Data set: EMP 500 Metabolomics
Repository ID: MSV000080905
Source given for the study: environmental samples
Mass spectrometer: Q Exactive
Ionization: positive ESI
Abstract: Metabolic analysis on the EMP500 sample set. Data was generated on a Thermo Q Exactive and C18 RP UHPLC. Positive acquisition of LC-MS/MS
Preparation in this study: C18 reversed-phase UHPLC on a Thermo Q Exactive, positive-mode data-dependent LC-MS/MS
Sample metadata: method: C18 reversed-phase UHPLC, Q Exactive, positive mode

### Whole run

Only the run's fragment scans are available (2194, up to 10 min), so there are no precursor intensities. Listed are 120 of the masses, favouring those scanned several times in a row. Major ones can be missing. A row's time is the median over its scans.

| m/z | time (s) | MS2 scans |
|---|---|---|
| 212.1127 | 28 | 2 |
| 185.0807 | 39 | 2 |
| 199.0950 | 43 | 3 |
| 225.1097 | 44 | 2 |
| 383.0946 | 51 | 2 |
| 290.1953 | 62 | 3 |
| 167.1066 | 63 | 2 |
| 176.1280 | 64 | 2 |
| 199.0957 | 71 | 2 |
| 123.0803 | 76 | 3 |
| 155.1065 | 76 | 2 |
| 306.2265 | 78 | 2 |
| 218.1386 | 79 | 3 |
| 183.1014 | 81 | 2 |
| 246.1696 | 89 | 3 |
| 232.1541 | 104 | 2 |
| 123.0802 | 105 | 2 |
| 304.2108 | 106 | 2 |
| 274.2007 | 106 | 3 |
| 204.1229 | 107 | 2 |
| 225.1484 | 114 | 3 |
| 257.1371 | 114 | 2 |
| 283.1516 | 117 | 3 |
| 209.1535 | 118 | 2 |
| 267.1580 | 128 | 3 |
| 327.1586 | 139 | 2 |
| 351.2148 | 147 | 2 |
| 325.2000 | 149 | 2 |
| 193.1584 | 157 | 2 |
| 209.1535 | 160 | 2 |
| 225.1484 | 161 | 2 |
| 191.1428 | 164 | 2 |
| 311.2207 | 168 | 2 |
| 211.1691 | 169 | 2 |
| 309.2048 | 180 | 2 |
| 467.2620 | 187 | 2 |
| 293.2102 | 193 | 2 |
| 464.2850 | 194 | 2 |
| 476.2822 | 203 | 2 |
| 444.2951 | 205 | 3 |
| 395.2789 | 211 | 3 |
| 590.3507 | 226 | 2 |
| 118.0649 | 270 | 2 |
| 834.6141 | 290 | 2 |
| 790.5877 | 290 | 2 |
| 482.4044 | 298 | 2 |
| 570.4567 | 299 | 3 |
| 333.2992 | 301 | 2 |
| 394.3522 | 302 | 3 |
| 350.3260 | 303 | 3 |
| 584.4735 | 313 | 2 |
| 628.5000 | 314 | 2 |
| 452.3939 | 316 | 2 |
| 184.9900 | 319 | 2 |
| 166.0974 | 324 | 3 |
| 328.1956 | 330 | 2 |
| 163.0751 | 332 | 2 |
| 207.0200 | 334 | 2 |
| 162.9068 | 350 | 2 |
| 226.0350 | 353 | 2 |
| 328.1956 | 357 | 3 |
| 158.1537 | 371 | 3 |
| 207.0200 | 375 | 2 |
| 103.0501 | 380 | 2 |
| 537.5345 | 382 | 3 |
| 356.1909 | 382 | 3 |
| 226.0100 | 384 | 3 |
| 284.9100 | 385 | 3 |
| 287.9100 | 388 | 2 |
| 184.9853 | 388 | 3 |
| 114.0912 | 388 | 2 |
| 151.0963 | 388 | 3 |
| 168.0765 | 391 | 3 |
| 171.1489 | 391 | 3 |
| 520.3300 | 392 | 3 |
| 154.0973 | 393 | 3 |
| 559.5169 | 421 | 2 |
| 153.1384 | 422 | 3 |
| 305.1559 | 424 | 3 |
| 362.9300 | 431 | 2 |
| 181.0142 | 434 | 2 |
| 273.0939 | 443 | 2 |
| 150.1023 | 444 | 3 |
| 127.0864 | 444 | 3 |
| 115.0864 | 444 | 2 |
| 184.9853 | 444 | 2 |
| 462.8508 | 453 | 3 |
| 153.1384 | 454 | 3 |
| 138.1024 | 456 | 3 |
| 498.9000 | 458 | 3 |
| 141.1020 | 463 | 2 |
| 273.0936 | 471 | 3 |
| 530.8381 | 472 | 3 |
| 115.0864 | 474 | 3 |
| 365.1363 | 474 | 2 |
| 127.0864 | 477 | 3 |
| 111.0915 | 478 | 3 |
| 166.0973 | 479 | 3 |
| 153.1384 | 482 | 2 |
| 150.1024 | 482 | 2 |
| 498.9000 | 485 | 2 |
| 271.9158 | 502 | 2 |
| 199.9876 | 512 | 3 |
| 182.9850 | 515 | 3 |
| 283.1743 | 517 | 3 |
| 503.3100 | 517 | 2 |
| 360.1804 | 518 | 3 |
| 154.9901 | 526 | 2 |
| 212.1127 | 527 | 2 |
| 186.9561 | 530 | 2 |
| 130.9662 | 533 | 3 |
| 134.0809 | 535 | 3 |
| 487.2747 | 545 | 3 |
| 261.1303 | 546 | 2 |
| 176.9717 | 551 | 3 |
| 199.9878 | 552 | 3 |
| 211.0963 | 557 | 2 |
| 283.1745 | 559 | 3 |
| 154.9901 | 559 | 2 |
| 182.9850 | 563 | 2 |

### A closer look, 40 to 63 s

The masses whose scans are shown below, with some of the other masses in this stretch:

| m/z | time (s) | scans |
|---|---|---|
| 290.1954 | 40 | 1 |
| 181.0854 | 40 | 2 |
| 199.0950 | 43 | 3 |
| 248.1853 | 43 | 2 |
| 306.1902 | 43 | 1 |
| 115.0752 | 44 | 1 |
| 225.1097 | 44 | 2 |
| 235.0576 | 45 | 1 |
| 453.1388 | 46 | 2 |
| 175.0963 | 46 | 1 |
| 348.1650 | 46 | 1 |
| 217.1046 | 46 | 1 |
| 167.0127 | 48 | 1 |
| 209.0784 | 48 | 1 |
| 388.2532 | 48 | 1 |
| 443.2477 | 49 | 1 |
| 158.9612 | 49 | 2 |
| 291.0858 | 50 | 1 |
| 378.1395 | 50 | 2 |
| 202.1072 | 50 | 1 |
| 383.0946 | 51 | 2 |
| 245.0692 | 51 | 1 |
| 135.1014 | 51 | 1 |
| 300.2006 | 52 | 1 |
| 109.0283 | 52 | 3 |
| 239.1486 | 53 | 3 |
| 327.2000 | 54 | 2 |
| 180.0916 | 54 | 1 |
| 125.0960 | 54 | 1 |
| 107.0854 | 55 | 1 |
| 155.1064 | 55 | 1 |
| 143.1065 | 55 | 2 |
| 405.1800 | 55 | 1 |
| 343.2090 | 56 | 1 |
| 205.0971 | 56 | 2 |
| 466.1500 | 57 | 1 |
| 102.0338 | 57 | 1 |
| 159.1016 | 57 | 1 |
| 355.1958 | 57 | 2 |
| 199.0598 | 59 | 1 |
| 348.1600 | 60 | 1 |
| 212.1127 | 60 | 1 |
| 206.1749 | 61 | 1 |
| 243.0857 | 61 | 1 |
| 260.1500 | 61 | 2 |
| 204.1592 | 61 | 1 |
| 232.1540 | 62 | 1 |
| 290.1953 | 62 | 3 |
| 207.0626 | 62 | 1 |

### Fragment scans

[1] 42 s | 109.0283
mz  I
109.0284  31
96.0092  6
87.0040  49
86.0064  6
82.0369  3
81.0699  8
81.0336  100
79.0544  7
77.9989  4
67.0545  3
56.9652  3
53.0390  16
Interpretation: Ion formula C6H5O2+; adduct and structure open. Estimated probability 1.00.
Possible structures (probability):
1,4-benzoquinone, O=C1C=CC(=O)C=C1 as [M+H]+, p=0.27
5-Hydroxymethyl-2-furancarboxaldehyde, O=Cc1ccc(CO)o1 as [M+H-H2O]+, p=0.10
1,2-Benzoquinone, O=C1C=CC=CC1=O as [M+H]+, p=0.06
something else, p=0.57

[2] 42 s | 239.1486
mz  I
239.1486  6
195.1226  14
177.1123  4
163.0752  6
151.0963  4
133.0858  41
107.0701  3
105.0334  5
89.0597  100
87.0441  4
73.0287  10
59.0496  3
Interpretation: Ion formula C10H23O6+; adduct and structure open. Estimated probability 1.00.

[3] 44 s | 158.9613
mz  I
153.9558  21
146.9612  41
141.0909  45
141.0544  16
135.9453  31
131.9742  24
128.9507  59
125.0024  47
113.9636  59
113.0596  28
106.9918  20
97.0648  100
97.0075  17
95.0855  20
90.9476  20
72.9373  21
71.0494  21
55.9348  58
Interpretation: Likely salt cluster ion. Estimated probability 0.80.

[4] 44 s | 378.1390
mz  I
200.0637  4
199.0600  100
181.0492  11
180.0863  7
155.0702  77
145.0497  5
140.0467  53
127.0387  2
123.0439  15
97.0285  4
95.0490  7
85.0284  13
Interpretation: [M+NH4]+ of C15H20O10: Glucosyringic acid, COc1cc(C(=O)O)cc(OC)c1OC1OC(CO)C(O)C(O)C1O, or an isomer much like it. Estimated probability 0.94. Likely class: Tannins.
Possible structures for C15H20O10 [M+NH4]+ (probability):
Glucosyringic acid, COc1cc(C(=O)O)cc(OC)c1OC1OC(CO)C(O)C(O)C1O, p=0.40
Benzoic acid + 1O, 2MeO, O-Hex, COc1cc(C(=O)OC2OC(CO)C(O)C(O)C2O)cc(OC)c1O, p=0.12
something else, p=0.48

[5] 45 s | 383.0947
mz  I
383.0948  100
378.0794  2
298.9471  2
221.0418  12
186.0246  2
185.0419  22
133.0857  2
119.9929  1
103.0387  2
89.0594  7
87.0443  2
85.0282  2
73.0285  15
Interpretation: Comes out with scan 4, and the two masses fit one molecule, C15H20O10, as [M+NH4]+ there and [M+Na]+ here. That would make the ion C15H20NaO10+.
Possible structures for C15H20O10 [M+Na]+ (probability):
Benzoic acid + 1O, 2MeO, O-Hex, COc1cc(C(=O)OC2OC(CO)C(O)C(O)C2O)cc(OC)c1O, p=0.04
Glucosyringic acid, COc1cc(C(=O)O)cc(OC)c1OC1OC(CO)C(O)C(O)C1O, p=0.04
COc1cc(C(=O)OC2OC(CO)C(O)C(O)C2O)cc(O)c1OC, p=0.03
something else, p=0.89

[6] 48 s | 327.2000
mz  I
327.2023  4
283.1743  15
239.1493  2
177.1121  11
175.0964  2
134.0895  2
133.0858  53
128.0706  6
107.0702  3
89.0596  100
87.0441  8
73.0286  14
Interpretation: Likely heptaethylene glycol, OCCOCCOCCOCCOCCOCCOCCO (C14H30O8, [M+H]+). Estimated probability 0.74.
Possible structures for C14H30O8 [M+H]+ (probability):
heptaethylene glycol, OCCOCCOCCOCCOCCOCCOCCO, p=0.74
something else, p=0.26

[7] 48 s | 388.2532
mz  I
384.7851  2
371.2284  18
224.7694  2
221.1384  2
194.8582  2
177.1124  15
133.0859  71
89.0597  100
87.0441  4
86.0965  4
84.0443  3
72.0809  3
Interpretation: Likely Octaethylene glycol, OCCOCCOCCOCCOCCOCCOCCOCCO (C16H34O9, [M+NH4]+). Estimated probability 0.90. Likely class: Organooxygen compounds.
Possible structures for C16H34O9 [M+NH4]+ (probability):
Octaethylene glycol, OCCOCCOCCOCCOCCOCCOCCOCCO, p=0.90
something else, p=0.10

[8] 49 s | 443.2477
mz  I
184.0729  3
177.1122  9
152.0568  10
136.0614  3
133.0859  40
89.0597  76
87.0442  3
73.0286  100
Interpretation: C19H39O11+; most likely C19H38O11 as [M+H]+. No structure assigned. Estimated probability 0.76.
Possible structures for C19H38O11 [M+H]+ (probability):
O=COCCOCCOCCOCCOCCOCCOCCOCCOCCO (in silico), p=0.17
O=C(O)CCOCCOCCOCCOCCOCCOCCOCCOCCO, p=0.05
something else, p=0.78

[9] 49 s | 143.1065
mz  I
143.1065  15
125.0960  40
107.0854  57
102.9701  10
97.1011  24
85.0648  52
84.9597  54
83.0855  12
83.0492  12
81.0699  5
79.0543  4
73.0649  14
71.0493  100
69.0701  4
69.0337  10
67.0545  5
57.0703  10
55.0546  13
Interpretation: Losses from the precursor: H2O to 125.0960, 2 H2O to 107.0854, CH2O2 to 97.1011, C2H4O2 to 83.0855. C8H15O2+; most likely C8H14O2 as [M+H]+. No structure assigned. Estimated probability 0.89.

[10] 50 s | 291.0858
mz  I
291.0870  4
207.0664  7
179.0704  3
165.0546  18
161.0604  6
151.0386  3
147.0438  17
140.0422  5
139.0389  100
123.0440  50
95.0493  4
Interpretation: Neutral formula C15H14O6 ([M+H]+); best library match epicatechin, SMILES Oc1cc(O)c2c(c1)OC(c1ccc(O)c(O)c1)C(O)C2. The isomer 3`,4,4`,5,7-Pentahydroxyflavan (Oc1cc(O)c2c(c1)OC(c1ccc(O)c(O)c1)CC2O) fits about as well.

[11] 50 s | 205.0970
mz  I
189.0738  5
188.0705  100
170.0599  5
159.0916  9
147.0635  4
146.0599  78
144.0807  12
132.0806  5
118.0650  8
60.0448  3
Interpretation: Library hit: Tryptophan; C11H12N2O2; [M+H]+; c1cccc2[nH]cc(CC(N)C(=O)O)c12. The isomer O=C(O)CNCc1c[nH]c2ccccc12 fits about as well.

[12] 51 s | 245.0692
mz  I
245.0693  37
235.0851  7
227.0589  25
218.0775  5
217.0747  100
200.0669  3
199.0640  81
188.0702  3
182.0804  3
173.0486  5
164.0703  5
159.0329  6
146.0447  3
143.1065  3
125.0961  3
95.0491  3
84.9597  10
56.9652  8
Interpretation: Likely metal adduct ion. Estimated probability 0.85.

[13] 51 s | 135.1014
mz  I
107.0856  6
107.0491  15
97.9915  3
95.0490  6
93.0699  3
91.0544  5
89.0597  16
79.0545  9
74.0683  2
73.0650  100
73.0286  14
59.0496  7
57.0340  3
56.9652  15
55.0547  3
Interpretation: Losses from the precursor: C2H6O to 89.0597. Likely 2-(2-Ethoxyethoxy)ethanol, CCOCCOCCO (C6H14O3, [M+H]+). Estimated probability 0.76.
Possible structures for C6H14O3 [M+H]+ (probability):
2-(2-Ethoxyethoxy)ethanol, CCOCCOCCO, p=0.76
something else, p=0.24

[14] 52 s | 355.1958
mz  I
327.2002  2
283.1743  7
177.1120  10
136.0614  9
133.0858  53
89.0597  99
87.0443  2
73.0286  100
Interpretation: C15H31O9+; most likely C15H30O9 as [M+H]+. No structure assigned. Estimated probability 0.98. Likely class: Carboxylic acids and derivatives.
Possible structures for C15H30O9 [M+H]+ (probability):
O=COCCOCCOCCOCCOCCOCCOCCO (in silico), p=0.22
something else, p=0.78

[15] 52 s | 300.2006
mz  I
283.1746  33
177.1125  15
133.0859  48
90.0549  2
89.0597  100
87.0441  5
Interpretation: Best structure, with high confidence: Hexaethylene glycol, OCCOCCOCCOCCOCCOCCO (C12H26O7, [M+NH4]+). Estimated probability 0.94. Likely class: Organooxygen compounds.
Possible structures for C12H26O7 [M+NH4]+ (probability):
Hexaethylene glycol, OCCOCCOCCOCCOCCOCCO, p=0.94
something else, p=0.06

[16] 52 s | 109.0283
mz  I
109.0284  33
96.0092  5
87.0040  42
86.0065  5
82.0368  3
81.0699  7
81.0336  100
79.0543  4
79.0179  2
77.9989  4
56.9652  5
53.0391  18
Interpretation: Ion formula C6H5O2+; adduct and structure open. Estimated probability 1.00.
Possible structures (probability):
1,4-benzoquinone, O=C1C=CC(=O)C=C1 as [M+H]+, p=0.27
5-Hydroxymethyl-2-furancarboxaldehyde, O=Cc1ccc(CO)o1 as [M+H-H2O]+, p=0.10
1,2-Benzoquinone, O=C1C=CC=CC1=O as [M+H]+, p=0.06
something else, p=0.57

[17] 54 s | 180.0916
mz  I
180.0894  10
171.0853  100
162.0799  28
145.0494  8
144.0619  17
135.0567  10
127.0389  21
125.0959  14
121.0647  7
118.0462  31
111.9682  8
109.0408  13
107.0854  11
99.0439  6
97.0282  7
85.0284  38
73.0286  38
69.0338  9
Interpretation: No formula scored well. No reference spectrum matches.

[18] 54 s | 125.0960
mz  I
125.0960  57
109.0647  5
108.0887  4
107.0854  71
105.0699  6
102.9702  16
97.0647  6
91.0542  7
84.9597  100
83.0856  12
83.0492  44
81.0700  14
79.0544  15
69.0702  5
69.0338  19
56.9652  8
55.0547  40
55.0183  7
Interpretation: Comes out with scan 9, and together they fit one molecule, C8H14O2, as [M+H]+ there and [M+H-H2O]+ here. That would make the ion C8H13O+.

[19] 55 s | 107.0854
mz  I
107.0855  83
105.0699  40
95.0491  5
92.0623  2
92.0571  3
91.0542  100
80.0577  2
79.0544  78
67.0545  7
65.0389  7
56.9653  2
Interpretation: Ion formula C8H11+; adduct and structure open. Estimated probability 1.00.

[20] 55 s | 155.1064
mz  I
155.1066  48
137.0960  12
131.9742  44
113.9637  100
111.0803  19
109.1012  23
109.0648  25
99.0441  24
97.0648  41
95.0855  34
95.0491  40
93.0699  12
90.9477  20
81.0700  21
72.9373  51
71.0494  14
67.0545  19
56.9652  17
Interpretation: Losses from the precursor: CH2O2 to 109.1012, C2H6O to 109.0648, C4H8 to 99.0441, C2H4O2 to 95.0855. C9H15O2+; most likely C9H14O2 as [M+H]+. No structure assigned. Estimated probability 0.83.

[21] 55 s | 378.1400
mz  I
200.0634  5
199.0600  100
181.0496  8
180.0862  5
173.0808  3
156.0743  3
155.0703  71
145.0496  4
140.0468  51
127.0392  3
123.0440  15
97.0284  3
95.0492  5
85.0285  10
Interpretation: [M+NH4]+ of C15H20O10: Glucosyringic acid, COc1cc(C(=O)O)cc(OC)c1OC1OC(CO)C(O)C(O)C1O, or an isomer much like it. Estimated probability 0.94.
Possible structures for C15H20O10 [M+NH4]+ (probability):
Glucosyringic acid, COc1cc(C(=O)O)cc(OC)c1OC1OC(CO)C(O)C(O)C1O, p=0.40
Benzoic acid + 1O, 2MeO, O-Hex, COc1cc(C(=O)OC2OC(CO)C(O)C(O)C2O)cc(OC)c1O, p=0.12
something else, p=0.48

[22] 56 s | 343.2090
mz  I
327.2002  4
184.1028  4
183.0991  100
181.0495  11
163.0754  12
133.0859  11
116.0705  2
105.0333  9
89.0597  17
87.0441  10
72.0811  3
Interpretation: Ion formula C16H32NaO6+; adduct and structure open. Estimated probability 0.97.

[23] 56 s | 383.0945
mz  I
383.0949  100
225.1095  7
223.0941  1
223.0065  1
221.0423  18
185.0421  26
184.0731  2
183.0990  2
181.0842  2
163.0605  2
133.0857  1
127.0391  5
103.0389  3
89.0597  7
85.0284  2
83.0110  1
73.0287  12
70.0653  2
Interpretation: This mass peaks at the same time as that of scan 4, and together they fit one molecule, C15H20O10, as [M+NH4]+ there and [M+Na]+ here. The ion is then C15H20NaO10+.
Possible structures for C15H20O10 [M+Na]+ (probability):
Benzoic acid + 1O, 2MeO, O-Hex, COc1cc(C(=O)OC2OC(CO)C(O)C(O)C2O)cc(OC)c1O, p=0.04
Glucosyringic acid, COc1cc(C(=O)O)cc(OC)c1OC1OC(CO)C(O)C(O)C1O, p=0.04
COc1cc(C(=O)OC2OC(CO)C(O)C(O)C2O)cc(O)c1OC, p=0.03
something else, p=0.89

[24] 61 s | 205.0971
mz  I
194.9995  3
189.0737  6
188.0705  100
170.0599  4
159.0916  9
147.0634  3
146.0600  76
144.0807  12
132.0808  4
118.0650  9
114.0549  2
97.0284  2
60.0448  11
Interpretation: [M+H]+ of Tryptophan (C11H12N2O2); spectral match. NC(Cc1c[nH]c2ccccc12)C(=O)O Ambiguous: O=C(O)CNCc1c[nH]c2ccccc12 fits too.

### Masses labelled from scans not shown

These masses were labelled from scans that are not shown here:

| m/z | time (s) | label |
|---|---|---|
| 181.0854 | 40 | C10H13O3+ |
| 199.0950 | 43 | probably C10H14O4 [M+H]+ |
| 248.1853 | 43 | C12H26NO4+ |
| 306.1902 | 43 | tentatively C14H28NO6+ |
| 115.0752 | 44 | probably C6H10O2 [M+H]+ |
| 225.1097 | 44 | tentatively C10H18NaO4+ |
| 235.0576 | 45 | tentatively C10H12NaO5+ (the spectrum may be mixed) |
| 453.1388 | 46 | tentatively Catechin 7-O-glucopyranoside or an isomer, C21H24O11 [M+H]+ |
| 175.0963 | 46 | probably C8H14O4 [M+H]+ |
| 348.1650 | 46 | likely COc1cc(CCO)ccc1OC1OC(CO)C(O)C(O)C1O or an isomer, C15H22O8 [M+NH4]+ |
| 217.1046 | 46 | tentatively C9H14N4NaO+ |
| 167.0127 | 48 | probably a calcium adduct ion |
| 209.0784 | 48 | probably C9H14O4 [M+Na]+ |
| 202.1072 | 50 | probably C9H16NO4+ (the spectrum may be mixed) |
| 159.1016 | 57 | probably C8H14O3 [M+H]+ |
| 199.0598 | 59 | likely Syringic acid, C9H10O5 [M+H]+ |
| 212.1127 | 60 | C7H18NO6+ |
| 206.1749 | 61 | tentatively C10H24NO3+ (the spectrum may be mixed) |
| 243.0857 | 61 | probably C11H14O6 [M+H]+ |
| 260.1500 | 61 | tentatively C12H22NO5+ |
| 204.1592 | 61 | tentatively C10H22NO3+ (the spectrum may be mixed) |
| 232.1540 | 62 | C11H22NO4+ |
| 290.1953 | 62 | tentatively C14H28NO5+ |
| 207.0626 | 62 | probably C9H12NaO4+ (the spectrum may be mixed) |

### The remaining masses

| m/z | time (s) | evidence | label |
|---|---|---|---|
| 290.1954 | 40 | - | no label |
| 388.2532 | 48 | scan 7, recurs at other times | likely Octaethylene glycol, C16H34O9 [M+NH4]+, usually a lab contaminant (perhaps background, or a peak's tail) |
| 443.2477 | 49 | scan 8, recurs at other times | probably C19H38O11 [M+H]+ (perhaps background, or a peak's tail) |
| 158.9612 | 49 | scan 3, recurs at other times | probably a salt cluster ion (perhaps background, or a peak's tail) |
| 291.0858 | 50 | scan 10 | putatively epicatechin or an isomer, C15H14O6 [M+H]+ |
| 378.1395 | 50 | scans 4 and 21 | Glucosyringic acid or an isomer, C15H20O10 [M+NH4]+ |
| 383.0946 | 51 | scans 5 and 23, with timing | probably [M+Na]+ of the molecule that gives 378.1395 (Glucosyringic acid or an isomer) |
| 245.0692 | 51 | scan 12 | probably a metal adduct ion |
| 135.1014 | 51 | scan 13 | likely 2-(2-Ethoxyethoxy)ethanol, C6H14O3 [M+H]+, usually a lab contaminant |
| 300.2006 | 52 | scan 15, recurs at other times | Hexaethylene glycol, C12H26O7 [M+NH4]+, usually a lab contaminant (perhaps background, or a peak's tail) |
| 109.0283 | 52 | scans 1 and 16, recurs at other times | C6H5O2+ (perhaps background, or a peak's tail) |
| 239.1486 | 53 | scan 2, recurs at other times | C10H23O6+ (perhaps background, or a peak's tail) |
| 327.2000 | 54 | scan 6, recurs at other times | likely heptaethylene glycol, C14H30O8 [M+H]+, usually a lab contaminant (perhaps background, or a peak's tail) |
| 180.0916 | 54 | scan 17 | no label |
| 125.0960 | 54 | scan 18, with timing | probably [M+H-H2O]+ of the molecule that gives 143.1065 (C8H14O2) |
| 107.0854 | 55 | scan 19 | C8H11+ |
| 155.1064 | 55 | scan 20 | probably C9H14O2 [M+H]+ |
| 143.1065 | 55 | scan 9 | probably C8H14O2 [M+H]+ |
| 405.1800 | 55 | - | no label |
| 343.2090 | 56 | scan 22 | C16H32NaO6+ |
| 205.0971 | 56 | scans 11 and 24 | putatively Tryptophan or an isomer, C11H12N2O2 [M+H]+ |
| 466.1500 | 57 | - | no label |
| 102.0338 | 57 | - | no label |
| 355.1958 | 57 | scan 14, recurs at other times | probably C15H30O9 [M+H]+ (perhaps background, or a peak's tail) |
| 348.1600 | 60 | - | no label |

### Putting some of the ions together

- At 50 s, 2 masses probably come from one molecule, Glucosyringic acid or an isomer (C15H20O10): 378.1395 [M+NH4]+ and 383.0946 [M+Na]+.
- At 55 s, 2 masses probably come from one molecule, C8H14O2: 143.1065 [M+H]+ and 125.0960 [M+H-H2O]+.